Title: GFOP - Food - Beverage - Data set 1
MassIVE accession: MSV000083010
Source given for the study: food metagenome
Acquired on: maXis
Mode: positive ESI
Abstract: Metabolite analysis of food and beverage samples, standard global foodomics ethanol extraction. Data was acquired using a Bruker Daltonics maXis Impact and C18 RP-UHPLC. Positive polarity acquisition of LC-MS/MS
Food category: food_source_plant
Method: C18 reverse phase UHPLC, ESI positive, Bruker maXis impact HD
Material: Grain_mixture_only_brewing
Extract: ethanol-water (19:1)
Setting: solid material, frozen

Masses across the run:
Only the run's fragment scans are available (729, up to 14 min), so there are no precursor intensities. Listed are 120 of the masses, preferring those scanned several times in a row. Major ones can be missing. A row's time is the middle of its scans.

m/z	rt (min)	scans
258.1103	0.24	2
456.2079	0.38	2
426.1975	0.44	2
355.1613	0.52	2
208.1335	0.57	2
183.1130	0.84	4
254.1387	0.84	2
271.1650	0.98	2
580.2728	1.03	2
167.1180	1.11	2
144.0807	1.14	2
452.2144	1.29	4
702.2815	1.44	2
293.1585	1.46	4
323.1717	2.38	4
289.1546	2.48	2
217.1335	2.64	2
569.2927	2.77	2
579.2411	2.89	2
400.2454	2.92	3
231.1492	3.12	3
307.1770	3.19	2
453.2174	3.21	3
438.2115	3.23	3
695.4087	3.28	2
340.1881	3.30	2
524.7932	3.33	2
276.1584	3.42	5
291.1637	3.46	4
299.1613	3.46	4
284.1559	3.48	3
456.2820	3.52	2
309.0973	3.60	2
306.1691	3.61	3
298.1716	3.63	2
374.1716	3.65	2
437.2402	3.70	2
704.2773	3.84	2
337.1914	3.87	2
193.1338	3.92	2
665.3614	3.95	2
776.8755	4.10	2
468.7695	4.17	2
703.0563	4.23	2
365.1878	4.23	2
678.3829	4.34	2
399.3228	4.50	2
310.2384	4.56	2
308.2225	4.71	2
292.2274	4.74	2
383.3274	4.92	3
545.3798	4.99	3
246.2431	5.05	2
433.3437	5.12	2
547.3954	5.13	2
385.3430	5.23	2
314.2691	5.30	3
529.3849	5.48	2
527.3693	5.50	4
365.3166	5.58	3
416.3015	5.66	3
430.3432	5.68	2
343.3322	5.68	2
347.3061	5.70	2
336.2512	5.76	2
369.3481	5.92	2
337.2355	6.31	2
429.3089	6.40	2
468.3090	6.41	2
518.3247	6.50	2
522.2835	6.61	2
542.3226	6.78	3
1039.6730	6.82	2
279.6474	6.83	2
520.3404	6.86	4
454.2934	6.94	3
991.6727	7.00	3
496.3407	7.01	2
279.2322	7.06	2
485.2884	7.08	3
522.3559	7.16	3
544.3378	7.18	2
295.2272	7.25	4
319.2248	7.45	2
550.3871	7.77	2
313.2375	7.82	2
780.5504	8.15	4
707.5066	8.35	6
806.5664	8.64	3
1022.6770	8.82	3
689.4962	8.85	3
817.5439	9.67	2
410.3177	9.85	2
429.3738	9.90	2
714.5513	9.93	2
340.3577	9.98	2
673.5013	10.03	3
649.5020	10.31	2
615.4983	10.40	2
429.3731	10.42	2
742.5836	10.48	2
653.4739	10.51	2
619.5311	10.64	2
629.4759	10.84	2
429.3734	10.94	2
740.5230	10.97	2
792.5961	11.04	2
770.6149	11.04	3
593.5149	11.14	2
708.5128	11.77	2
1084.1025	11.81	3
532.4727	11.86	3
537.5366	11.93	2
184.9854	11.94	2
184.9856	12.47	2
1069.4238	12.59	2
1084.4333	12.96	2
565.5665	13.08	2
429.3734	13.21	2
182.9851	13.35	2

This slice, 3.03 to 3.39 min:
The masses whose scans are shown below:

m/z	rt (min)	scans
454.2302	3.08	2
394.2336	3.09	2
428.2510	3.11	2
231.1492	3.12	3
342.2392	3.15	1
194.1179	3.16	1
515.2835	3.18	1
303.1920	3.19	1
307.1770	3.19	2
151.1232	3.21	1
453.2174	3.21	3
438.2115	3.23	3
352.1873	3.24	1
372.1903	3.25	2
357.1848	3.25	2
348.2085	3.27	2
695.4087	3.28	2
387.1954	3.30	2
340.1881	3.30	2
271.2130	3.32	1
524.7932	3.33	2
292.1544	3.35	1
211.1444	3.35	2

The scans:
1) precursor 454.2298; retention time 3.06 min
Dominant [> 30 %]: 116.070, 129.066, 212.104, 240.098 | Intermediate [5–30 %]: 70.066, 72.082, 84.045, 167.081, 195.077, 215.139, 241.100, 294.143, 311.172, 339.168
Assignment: Likely formula C20H31N5O7 ([M+H]+, ion C20H32N5O7+).
Peak assignments:
84.045 = C4H6NO+
116.070 = C5H10NO2+
129.066 = C5H9N2O2+
167.081 = C8H11N2O2+
195.077 = C9H11N2O3+
212.104 = C9H14N3O3+
215.139 = C10H19N2O3+
240.098 = C10H14N3O4+
311.172 = C14H23N4O4+
Ranked candidates for C20H31N5O7 [M+H]+:
CC(C)C(NC(=O)C(CCC(N)=O)NC(=O)C1CCC(=O)N1)C(=O)N1CCCC1C(=O)O (in silico), p=0.17
other, p=0.83

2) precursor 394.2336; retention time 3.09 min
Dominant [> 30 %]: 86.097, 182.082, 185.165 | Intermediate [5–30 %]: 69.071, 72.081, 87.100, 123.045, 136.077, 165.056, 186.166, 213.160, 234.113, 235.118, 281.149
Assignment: [M+H]+ of C20H31N3O5; a weak lead is Leu-Val-Tyr, CC(C)CC(N)C(=O)NC(C(=O)NC(Cc1ccc(O)cc1)C(=O)O)C(C)C or something close to it. Likely class: Polypeptides.
Peak assignments:
72.081 = C4H10N+
86.097 = C5H12N+
123.045 = C7H7O2+
136.077 = C8H10NO+
182.082 = C9H12NO3+
185.165 = C10H21N2O+
213.160 = C11H21N2O2+
234.113 = C13H16NO3+
281.149 = C14H21N2O4+
Ranked candidates for C20H31N3O5 [M+H]+:
Leu-Val-Tyr, CC(C)CC(N)C(=O)NC(C(=O)NC(Cc1ccc(O)cc1)C(=O)O)C(C)C, p=0.41
Ile-Val-Tyr, CCC(C)C(N)C(=O)NC(C(=O)NC(Cc1ccc(O)cc1)C(=O)O)C(C)C, p=0.12
other, p=0.47

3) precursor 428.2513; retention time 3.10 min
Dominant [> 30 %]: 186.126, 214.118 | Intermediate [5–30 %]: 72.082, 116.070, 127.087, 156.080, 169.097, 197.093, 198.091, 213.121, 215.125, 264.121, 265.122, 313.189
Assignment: Likely formula C19H33N5O6 ([M+H]+, ion C19H34N5O6+). Likely class: Carboxylic acids and derivatives.
Peak assignments:
72.082 = C4H10N+
116.070 = C5H10NO2+
127.087 = C6H11N2O+
169.097 = C8H13N2O2+
197.093 = C9H13N2O3+
198.091 = C13H12NO+
213.121 = C5H17N4O5+
214.118 = C9H16N3O3+
264.121 = C12H16N4O3+•
Ranked candidates for C19H33N5O6 [M+H]+:
CC(C)C(N)C(=O)NC(CC(N)=O)C(=O)NC(C(=O)N1CCCC1C(=O)O)C(C)C (in silico), p=0.10
CC(C)C(NC(=O)C(N)CC(N)=O)C(=O)NC(C(=O)N1CCCC1C(=O)O)C(C)C (in silico), p=0.06
other, p=0.84

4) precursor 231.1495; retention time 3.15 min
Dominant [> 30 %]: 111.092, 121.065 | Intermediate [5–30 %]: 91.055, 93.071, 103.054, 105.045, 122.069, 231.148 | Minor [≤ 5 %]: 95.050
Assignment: Ion formula C14H19N2O+; adduct and structure open.
Peak assignments:
91.055 = C7H7+
93.071 = C7H9+
103.054 = C8H7+
105.045 = C6H5N2+
111.092 = C6H11N2+
121.065 = C8H9O+
231.148 = C14H19N2O+ (precursor)

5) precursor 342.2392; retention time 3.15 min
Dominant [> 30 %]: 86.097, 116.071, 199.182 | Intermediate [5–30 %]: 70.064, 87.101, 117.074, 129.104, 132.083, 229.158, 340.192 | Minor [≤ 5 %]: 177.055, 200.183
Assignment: [M+H]+ of C17H31N3O4; a weak lead is Ile-Ile-Pro, CCC(C)C(N)C(=O)NC(C(=O)N1CCCC1C(=O)O)C(C)CC or something close to it. Likely class: Carboxylic acids and derivatives.
Peak assignments:
70.064 = C4H8N+
86.097 = C5H12N+
116.071 = C5H10NO2+
177.055 = C10H9O3+
229.158 = C16H21O+
Ranked candidates for C17H31N3O4 [M+H]+:
Ile-Ile-Pro, CCC(C)C(N)C(=O)NC(C(=O)N1CCCC1C(=O)O)C(C)CC, p=0.25
Ile-Leu-Pro, CCC(C)C(N)C(=O)NC(CC(C)C)C(=O)N1CCCC1C(=O)O, p=0.08
Leu-Ile-Pro, CCC(C)C(NC(=O)C(N)CC(C)C)C(=O)N1CCCC1C(=O)O, p=0.05
Leu-Leu-Pro, CC(C)CC(N)C(=O)NC(CC(C)C)C(=O)N1CCCC1C(=O)O, p=0.05
other, p=0.57

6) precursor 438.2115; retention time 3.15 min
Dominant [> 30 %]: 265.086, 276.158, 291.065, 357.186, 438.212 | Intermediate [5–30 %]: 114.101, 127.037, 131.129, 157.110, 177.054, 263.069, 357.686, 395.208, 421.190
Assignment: Mass differences fit C6H10O5 to 276.158. By mass alone: 131.129 C5H15N4+.

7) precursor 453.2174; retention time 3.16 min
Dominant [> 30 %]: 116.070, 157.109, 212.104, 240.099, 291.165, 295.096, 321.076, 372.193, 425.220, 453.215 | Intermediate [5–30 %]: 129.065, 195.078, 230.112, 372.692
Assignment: Mass differences fit C6H10O5 to 291.165. By mass alone: 116.070 C5H10NO2+.

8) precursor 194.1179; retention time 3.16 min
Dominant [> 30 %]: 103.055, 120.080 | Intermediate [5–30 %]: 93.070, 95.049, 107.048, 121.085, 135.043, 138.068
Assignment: Best ion formula, uncertain: C11H16NO2+. This ion alone may not settle the call.
Peak assignments:
93.070 = C7H9+
95.049 = C6H7O+ (C5H9NO lost)
103.055 = C8H7+ (C3H9NO2 lost)
107.048 = C7H7O+ (C4H9NO lost)
120.080 = C8H10N+ (C3H6O2 lost)
138.068 = C8H10O2+•

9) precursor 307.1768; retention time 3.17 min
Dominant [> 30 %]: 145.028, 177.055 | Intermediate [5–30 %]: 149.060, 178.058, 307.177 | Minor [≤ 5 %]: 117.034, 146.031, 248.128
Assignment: Likely formula C15H22N4O3 ([M+H]+, ion C15H23N4O3+). Likely class: Cinnamic acids and derivatives.
Peak assignments:
117.034 = C8H5O+
145.028 = C9H5O2+
149.060 = C9H9O2+
177.055 = C10H9O3+
307.177 = C15H23N4O3+ (precursor)

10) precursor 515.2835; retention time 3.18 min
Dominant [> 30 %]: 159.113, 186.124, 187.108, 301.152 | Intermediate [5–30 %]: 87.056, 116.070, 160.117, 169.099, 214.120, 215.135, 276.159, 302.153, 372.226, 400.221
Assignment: By mass alone: 159.113 C7H15N2O2+, 116.070 C5H10NO2+.

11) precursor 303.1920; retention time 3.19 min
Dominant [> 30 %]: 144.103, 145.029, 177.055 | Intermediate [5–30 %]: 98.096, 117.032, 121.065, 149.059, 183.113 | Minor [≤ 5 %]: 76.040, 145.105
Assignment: Best ion formula, uncertain: C14H27N2O5+. This spectrum alone may not be enough to confirm it.
Peak assignments:
98.096 = C6H12N+
121.065 = C8H9O+
144.103 = C7H14NO2+
145.029 = C9H5O2+
149.059 = C9H9O2+
183.113 = C9H15N2O2+

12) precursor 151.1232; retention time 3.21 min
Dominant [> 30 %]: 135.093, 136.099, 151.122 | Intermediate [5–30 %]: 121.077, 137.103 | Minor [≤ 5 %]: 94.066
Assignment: Best ion formula, uncertain: C9H15N2+. This spectrum alone may not be enough to confirm it.
Peak assignments:
94.066 = C6H8N+ (C3H7N lost)
135.093 = C8H11N2+ (CH4 lost)
136.099 = C8H12N2+•
151.122 = C9H15N2+ (precursor)
Ranked candidates for C9H14N2 [M+H]+:
2-ethyl-3,5,6-trimethylpyrazine, CCc1nc(C)c(C)nc1C, p=0.11
3,5-diethyl-2-methylpyrazine, CCc1cnc(C)c(CC)n1, p=0.05
Diethylmethyl pyrazine, CCc1ncc(C)nc1CC, p=0.05
2,5-diethyl-3-methylpyrazine, CCc1cnc(CC)c(C)n1, p=0.03
other, p=0.76

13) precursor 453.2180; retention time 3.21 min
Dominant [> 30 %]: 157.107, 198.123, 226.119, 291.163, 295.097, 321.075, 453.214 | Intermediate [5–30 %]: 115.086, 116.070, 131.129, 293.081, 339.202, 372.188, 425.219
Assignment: By mass alone: 131.129 C5H15N4+.

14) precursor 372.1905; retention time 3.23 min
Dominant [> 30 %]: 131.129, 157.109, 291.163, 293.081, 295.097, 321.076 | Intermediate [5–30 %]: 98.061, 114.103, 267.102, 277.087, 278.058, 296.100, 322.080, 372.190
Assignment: Best ion formula, uncertain: C18H27N3NaO4+. This ion alone may not settle the call. Some main peaks are unassigned, so the spectrum may be mixed.

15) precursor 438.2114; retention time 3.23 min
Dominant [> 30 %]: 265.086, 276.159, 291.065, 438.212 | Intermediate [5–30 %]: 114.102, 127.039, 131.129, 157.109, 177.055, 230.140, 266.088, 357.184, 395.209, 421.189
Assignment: Best ion formula, uncertain: C20H33NNaO8+. This ion alone may not settle the call.

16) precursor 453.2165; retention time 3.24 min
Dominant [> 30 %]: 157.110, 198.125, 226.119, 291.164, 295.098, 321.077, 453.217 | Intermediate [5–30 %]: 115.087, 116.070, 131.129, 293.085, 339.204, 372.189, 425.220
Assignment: Mass differences fit C6H10O5 to 291.164. By mass alone: 131.129 C5H15N4+, 116.070 C5H10NO2+, 115.087 C5H11N2O+.

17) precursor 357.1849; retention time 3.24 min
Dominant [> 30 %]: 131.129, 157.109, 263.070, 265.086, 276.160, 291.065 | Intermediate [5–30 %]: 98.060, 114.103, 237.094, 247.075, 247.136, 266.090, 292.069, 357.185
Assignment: By mass alone: 131.129 C5H15N4+, 114.103 C5H12N3+, 98.060 C5H8NO+.

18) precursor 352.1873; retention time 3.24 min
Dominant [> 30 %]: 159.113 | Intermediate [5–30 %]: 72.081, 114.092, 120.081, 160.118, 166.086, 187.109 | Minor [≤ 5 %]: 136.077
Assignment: [M+H]+ of C17H25N3O5; a weak lead is Ser-Val-Phe, CC(C)C(NC(=O)C(N)CO)C(=O)NC(Cc1ccccc1)C(=O)O or something close to it.
Peak assignments:
72.081 = C4H10N+
114.092 = C6H12NO+
120.081 = C8H10N+
159.113 = C7H15N2O2+
166.086 = C9H12NO2+

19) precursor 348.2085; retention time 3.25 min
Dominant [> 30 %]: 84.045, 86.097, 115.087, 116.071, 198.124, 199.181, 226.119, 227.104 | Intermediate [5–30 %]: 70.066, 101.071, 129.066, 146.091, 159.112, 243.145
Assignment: By mass alone: 129.066 C5H9N2O2+, 116.071 C5H10NO2+, 115.087 C5H11N2O+, 101.071 C4H9N2O+, 86.097 C5H12N+, 84.045 C4H6NO+. Commonly read as 86.097 (leucine or isoleucine immonium), 84.045 (glutamate or glutamine fragment), though other structures fit.

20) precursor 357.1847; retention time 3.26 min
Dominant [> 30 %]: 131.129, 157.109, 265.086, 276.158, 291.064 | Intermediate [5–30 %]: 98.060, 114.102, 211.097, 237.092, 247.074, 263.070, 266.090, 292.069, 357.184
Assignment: By mass alone: 157.109 C6H13N4O+, 131.129 C5H15N4+, 98.060 C5H8NO+.

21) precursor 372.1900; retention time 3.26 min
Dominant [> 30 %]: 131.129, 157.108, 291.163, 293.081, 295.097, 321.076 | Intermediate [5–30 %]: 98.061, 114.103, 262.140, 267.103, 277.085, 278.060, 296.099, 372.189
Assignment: Ion formula C18H27N3NaO4+; adduct and structure open. This ion alone may not settle the call. Some main peaks are unassigned, so the spectrum may be mixed.

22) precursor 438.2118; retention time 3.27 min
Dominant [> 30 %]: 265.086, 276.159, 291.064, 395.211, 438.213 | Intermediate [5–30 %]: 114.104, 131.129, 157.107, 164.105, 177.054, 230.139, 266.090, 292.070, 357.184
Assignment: Mass differences fit C6H10O5 to 276.159. By mass alone: 131.129 C5H15N4+.

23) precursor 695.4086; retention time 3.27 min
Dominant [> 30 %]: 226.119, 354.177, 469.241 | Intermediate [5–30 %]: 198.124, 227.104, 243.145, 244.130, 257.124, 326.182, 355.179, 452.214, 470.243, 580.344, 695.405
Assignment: Likely formula C32H54N8O9 ([M+H]+, ion C32H55N8O9+). Likely class: Polypeptides.
Peak assignments:
198.124 = C9H16N3O2+
226.119 = C10H16N3O3+
227.104 = C11H11N6+
243.145 = C10H19N4O3+
452.214 = C20H30N5O7+
469.241 = C20H33N6O7+
580.344 = C27H46N7O7+
695.405 = C32H55N8O9+ (precursor)
Ranked candidates for C32H54N8O9 [M+H]+:
CCC(C)C(N)C(=O)NC(C(=O)N1CCCC1C(=O)NC(CCC(N)=O)C(=O)NC(CCC(N)=O)C(=O)N1CCCC1C(=O)O)C(C)CC (in silico), p=0.11
other, p=0.89

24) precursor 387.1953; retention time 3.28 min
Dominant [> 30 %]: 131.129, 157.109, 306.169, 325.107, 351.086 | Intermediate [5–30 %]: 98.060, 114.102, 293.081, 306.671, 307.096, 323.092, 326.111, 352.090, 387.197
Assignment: By mass alone: 157.109 C6H13N4O+, 131.129 C5H15N4+, 114.102 C5H12N3+.

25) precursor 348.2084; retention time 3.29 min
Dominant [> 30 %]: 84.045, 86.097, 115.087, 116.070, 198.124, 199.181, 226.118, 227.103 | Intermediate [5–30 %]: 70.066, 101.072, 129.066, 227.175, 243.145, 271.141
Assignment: By mass alone: 129.066 C5H9N2O2+, 116.070 C5H10NO2+, 115.087 C5H11N2O+, 101.072 C4H9N2O+, 86.097 C5H12N+, 84.045 C4H6NO+. Commonly read as 86.097 (leucine or isoleucine immonium), 84.045 (glutamate or glutamine fragment), though other structures fit.

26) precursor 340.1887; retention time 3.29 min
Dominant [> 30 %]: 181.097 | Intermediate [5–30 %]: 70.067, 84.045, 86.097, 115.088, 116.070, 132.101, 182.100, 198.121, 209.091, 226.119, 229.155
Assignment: Likely formula C16H25N3O5 ([M+H]+, ion C16H26N3O5+). Likely class: Polypeptides.
Peak assignments:
84.045 = C4H6NO+
86.097 = C5H12N+
132.101 = C6H14NO2+
181.097 = C9H13N2O2+
209.091 = C10H13N2O3+
226.119 = C10H16N3O3+
229.155 = C11H21N2O3+
Ranked candidates for C16H25N3O5 [M+H]+:
CCC(C)C(NC(=O)C1CCCN1C(=O)C1CCC(=O)N1)C(=O)O (in silico), p=0.06
CC(C)CC(NC(=O)C1CCCN1C(=O)C1CCC(=O)N1)C(=O)O (in silico), p=0.04
other, p=0.90

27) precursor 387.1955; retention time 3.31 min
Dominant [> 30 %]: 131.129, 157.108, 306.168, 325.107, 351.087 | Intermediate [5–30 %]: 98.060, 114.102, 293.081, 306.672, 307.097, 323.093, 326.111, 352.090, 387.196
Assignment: By mass alone: 157.108 C6H13N4O+, 131.129 C5H15N4+, 114.102 C5H12N3+, 98.060 C5H8NO+.

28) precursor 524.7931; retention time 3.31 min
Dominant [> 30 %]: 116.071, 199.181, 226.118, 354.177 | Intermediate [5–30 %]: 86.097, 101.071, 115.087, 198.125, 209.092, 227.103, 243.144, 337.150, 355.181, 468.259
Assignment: By mass alone: 116.071 C5H10NO2+, 115.087 C5H11N2O+, 101.071 C4H9N2O+, 86.097 C5H12N+. Commonly read as 86.097 (leucine or isoleucine immonium), though other structures fit.

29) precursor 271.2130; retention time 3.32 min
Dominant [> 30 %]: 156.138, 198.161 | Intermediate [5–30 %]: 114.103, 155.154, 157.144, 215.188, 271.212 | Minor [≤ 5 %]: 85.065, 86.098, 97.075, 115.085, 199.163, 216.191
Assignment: Likely formula C13H26N4O2 ([M+H]+, ion C13H27N4O2+).
Peak assignments:
114.103 = C5H12N3+
155.154 = C9H19N2+
156.138 = C9H18NO+
198.161 = C10H20N3O+ (C3H7NO lost)
271.212 = C13H27N4O2+ (precursor)

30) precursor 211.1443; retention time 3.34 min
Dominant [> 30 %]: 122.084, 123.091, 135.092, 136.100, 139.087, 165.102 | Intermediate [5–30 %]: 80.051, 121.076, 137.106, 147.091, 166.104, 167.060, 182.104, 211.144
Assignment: Likely formula C11H18N2O2 ([M+H]+, ion C11H19N2O2+).
Peak assignments:
121.076 = C7H9N2+ (C4H10O2 lost)
122.084 = C7H10N2+•
123.091 = C7H11N2+ (C4H8O2 lost)
135.092 = C8H11N2+ (C3H8O2 lost)
136.100 = C8H12N2+•
139.087 = C7H11N2O+ (C4H8O lost)
147.091 = C9H11N2+
165.102 = C9H13N2O+ (C2H6O lost)
211.144 = C11H19N2O2+ (precursor)

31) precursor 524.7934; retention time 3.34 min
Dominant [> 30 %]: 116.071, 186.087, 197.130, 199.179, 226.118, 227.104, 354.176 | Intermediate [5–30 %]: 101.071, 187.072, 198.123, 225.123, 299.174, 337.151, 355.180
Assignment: By mass alone: 116.071 C5H10NO2+, 101.071 C4H9N2O+.

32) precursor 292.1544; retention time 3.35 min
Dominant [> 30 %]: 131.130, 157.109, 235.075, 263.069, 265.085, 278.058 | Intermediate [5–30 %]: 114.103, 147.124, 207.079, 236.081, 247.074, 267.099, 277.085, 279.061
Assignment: By mass alone: 147.124 C5H15N4O+, 131.130 C5H15N4+, 114.103 C5H12N3+.

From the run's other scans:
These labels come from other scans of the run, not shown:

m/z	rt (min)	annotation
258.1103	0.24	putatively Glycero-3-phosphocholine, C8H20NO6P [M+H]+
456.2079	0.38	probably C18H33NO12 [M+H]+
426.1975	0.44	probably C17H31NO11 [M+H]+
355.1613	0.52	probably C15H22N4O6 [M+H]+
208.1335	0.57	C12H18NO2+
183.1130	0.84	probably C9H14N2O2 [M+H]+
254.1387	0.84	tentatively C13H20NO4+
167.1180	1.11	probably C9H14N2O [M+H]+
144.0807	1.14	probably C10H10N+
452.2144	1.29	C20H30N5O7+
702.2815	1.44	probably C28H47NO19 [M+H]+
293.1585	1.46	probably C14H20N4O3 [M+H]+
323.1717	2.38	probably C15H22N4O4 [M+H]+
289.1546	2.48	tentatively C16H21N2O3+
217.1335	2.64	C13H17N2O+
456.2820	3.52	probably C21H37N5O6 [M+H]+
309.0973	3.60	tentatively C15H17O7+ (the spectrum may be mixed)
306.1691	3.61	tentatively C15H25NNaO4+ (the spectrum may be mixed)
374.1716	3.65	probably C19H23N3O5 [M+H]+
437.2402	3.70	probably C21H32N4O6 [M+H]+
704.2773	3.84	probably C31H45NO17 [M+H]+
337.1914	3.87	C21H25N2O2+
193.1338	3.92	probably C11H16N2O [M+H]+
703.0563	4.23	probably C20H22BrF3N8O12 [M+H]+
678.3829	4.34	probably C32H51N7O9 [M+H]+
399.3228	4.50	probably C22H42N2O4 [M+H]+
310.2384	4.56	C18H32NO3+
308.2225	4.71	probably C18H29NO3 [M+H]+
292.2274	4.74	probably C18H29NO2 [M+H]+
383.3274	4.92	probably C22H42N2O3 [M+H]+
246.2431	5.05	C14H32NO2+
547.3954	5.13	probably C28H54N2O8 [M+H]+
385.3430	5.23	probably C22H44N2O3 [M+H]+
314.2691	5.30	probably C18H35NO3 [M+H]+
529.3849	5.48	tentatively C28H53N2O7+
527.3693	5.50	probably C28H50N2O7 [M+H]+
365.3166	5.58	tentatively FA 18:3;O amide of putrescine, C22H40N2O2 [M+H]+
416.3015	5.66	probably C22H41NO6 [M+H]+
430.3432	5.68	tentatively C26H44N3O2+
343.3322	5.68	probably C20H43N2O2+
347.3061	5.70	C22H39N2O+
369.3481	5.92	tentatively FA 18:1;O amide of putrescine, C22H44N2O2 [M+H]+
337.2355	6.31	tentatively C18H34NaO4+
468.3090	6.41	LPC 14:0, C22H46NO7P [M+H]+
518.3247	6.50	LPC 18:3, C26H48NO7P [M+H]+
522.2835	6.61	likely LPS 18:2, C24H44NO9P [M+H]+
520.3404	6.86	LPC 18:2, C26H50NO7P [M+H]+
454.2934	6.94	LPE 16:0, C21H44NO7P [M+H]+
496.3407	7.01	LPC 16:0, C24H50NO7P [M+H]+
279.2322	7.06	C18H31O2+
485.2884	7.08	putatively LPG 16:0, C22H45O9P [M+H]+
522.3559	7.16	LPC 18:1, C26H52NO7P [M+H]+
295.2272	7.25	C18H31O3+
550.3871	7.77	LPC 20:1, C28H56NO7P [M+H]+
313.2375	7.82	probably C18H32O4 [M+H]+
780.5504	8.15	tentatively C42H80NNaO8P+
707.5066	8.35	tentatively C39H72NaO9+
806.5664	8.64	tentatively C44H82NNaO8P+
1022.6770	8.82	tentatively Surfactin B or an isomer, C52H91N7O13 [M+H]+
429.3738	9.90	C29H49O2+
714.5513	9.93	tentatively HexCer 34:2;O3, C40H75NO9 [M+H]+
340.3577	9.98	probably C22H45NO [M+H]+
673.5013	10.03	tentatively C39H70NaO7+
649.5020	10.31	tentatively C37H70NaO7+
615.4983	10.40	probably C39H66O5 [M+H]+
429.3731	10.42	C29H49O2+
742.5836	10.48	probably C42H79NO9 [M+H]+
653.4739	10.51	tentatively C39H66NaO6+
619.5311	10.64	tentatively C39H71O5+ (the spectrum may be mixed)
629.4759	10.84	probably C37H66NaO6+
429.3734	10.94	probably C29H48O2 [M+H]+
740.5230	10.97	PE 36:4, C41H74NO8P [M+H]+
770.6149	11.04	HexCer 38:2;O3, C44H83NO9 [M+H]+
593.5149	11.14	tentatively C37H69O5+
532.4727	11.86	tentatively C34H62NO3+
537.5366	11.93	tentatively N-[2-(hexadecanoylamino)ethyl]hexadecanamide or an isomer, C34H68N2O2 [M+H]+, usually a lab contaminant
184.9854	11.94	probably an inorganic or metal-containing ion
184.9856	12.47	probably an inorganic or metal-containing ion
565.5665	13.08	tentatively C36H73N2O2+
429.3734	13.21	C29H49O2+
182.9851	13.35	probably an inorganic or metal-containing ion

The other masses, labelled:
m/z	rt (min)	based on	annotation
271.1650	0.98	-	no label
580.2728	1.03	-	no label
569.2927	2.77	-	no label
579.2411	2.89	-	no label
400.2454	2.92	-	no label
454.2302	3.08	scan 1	probably C20H31N5O7 [M+H]+
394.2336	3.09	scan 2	tentatively Leu-Val-Tyr or an isomer, C20H31N3O5 [M+H]+
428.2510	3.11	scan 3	probably C19H33N5O6 [M+H]+
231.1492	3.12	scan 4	C14H19N2O+
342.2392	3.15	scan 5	tentatively Ile-Ile-Pro or an isomer, C17H31N3O4 [M+H]+
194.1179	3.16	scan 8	tentatively C11H16NO2+
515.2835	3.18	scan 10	no label
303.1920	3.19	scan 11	tentatively C14H27N2O5+
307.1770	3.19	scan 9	probably C15H22N4O3 [M+H]+
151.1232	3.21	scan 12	tentatively C9H15N2+
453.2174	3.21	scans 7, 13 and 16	no label
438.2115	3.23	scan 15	tentatively C20H33NNaO8+
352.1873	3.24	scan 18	tentatively Ser-Val-Phe or an isomer, C17H25N3O5 [M+H]+
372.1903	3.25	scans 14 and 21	tentatively C18H27N3NaO4+ (the spectrum may be mixed)
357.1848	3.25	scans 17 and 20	no label
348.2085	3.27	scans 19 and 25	no label
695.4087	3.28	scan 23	probably C32H54N8O9 [M+H]+
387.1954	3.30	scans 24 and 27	no label
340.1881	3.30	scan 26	probably C16H25N3O5 [M+H]+
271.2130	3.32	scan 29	probably C13H26N4O2 [M+H]+
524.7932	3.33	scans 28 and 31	no label
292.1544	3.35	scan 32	no label
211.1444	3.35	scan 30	probably C11H18N2O2 [M+H]+
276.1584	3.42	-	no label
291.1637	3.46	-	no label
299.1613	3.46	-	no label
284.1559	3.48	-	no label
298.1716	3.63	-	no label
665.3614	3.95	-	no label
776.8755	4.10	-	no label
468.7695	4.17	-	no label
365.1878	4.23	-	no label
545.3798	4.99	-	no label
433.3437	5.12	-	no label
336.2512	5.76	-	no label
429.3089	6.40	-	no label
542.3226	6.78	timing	probably [M+Na]+ of the molecule that gives 520.3404 (LPC 18:2)
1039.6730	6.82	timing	probably [2M+H]+ of the molecule that gives 520.3404 (LPC 18:2)
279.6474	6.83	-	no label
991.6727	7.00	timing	probably [2M+H]+ of the molecule that gives 496.3407 (LPC 16:0)
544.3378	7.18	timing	probably [M+Na]+ of the molecule that gives 522.3559 (LPC 18:1)
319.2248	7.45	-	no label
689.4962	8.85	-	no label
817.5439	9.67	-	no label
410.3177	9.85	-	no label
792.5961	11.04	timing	probably [M+Na]+ of the molecule that gives 770.6149 (HexCer 38:2;O3)
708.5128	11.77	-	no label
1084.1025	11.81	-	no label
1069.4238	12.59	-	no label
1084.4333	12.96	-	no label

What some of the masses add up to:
- At 6.86 min, 3 masses probably come from one molecule, LPC 18:2 (C26H50NO7P): 520.3404 [M+H]+, 542.3226 [M+Na]+ and 1039.6730 [2M+H]+.
- At 7.01 min, 2 masses probably come from one molecule, LPC 16:0 (C24H50NO7P): 496.3407 [M+H]+ and 991.6727 [2M+H]+.
- At 7.16 min, 2 masses probably come from one molecule, LPC 18:1 (C26H52NO7P): 522.3559 [M+H]+ and 544.3378 [M+Na]+.
- At 11.04 min, 2 masses probably come from one molecule, HexCer 38:2;O3 (C44H83NO9): 770.6149 [M+H]+ and 792.5961 [M+Na]+.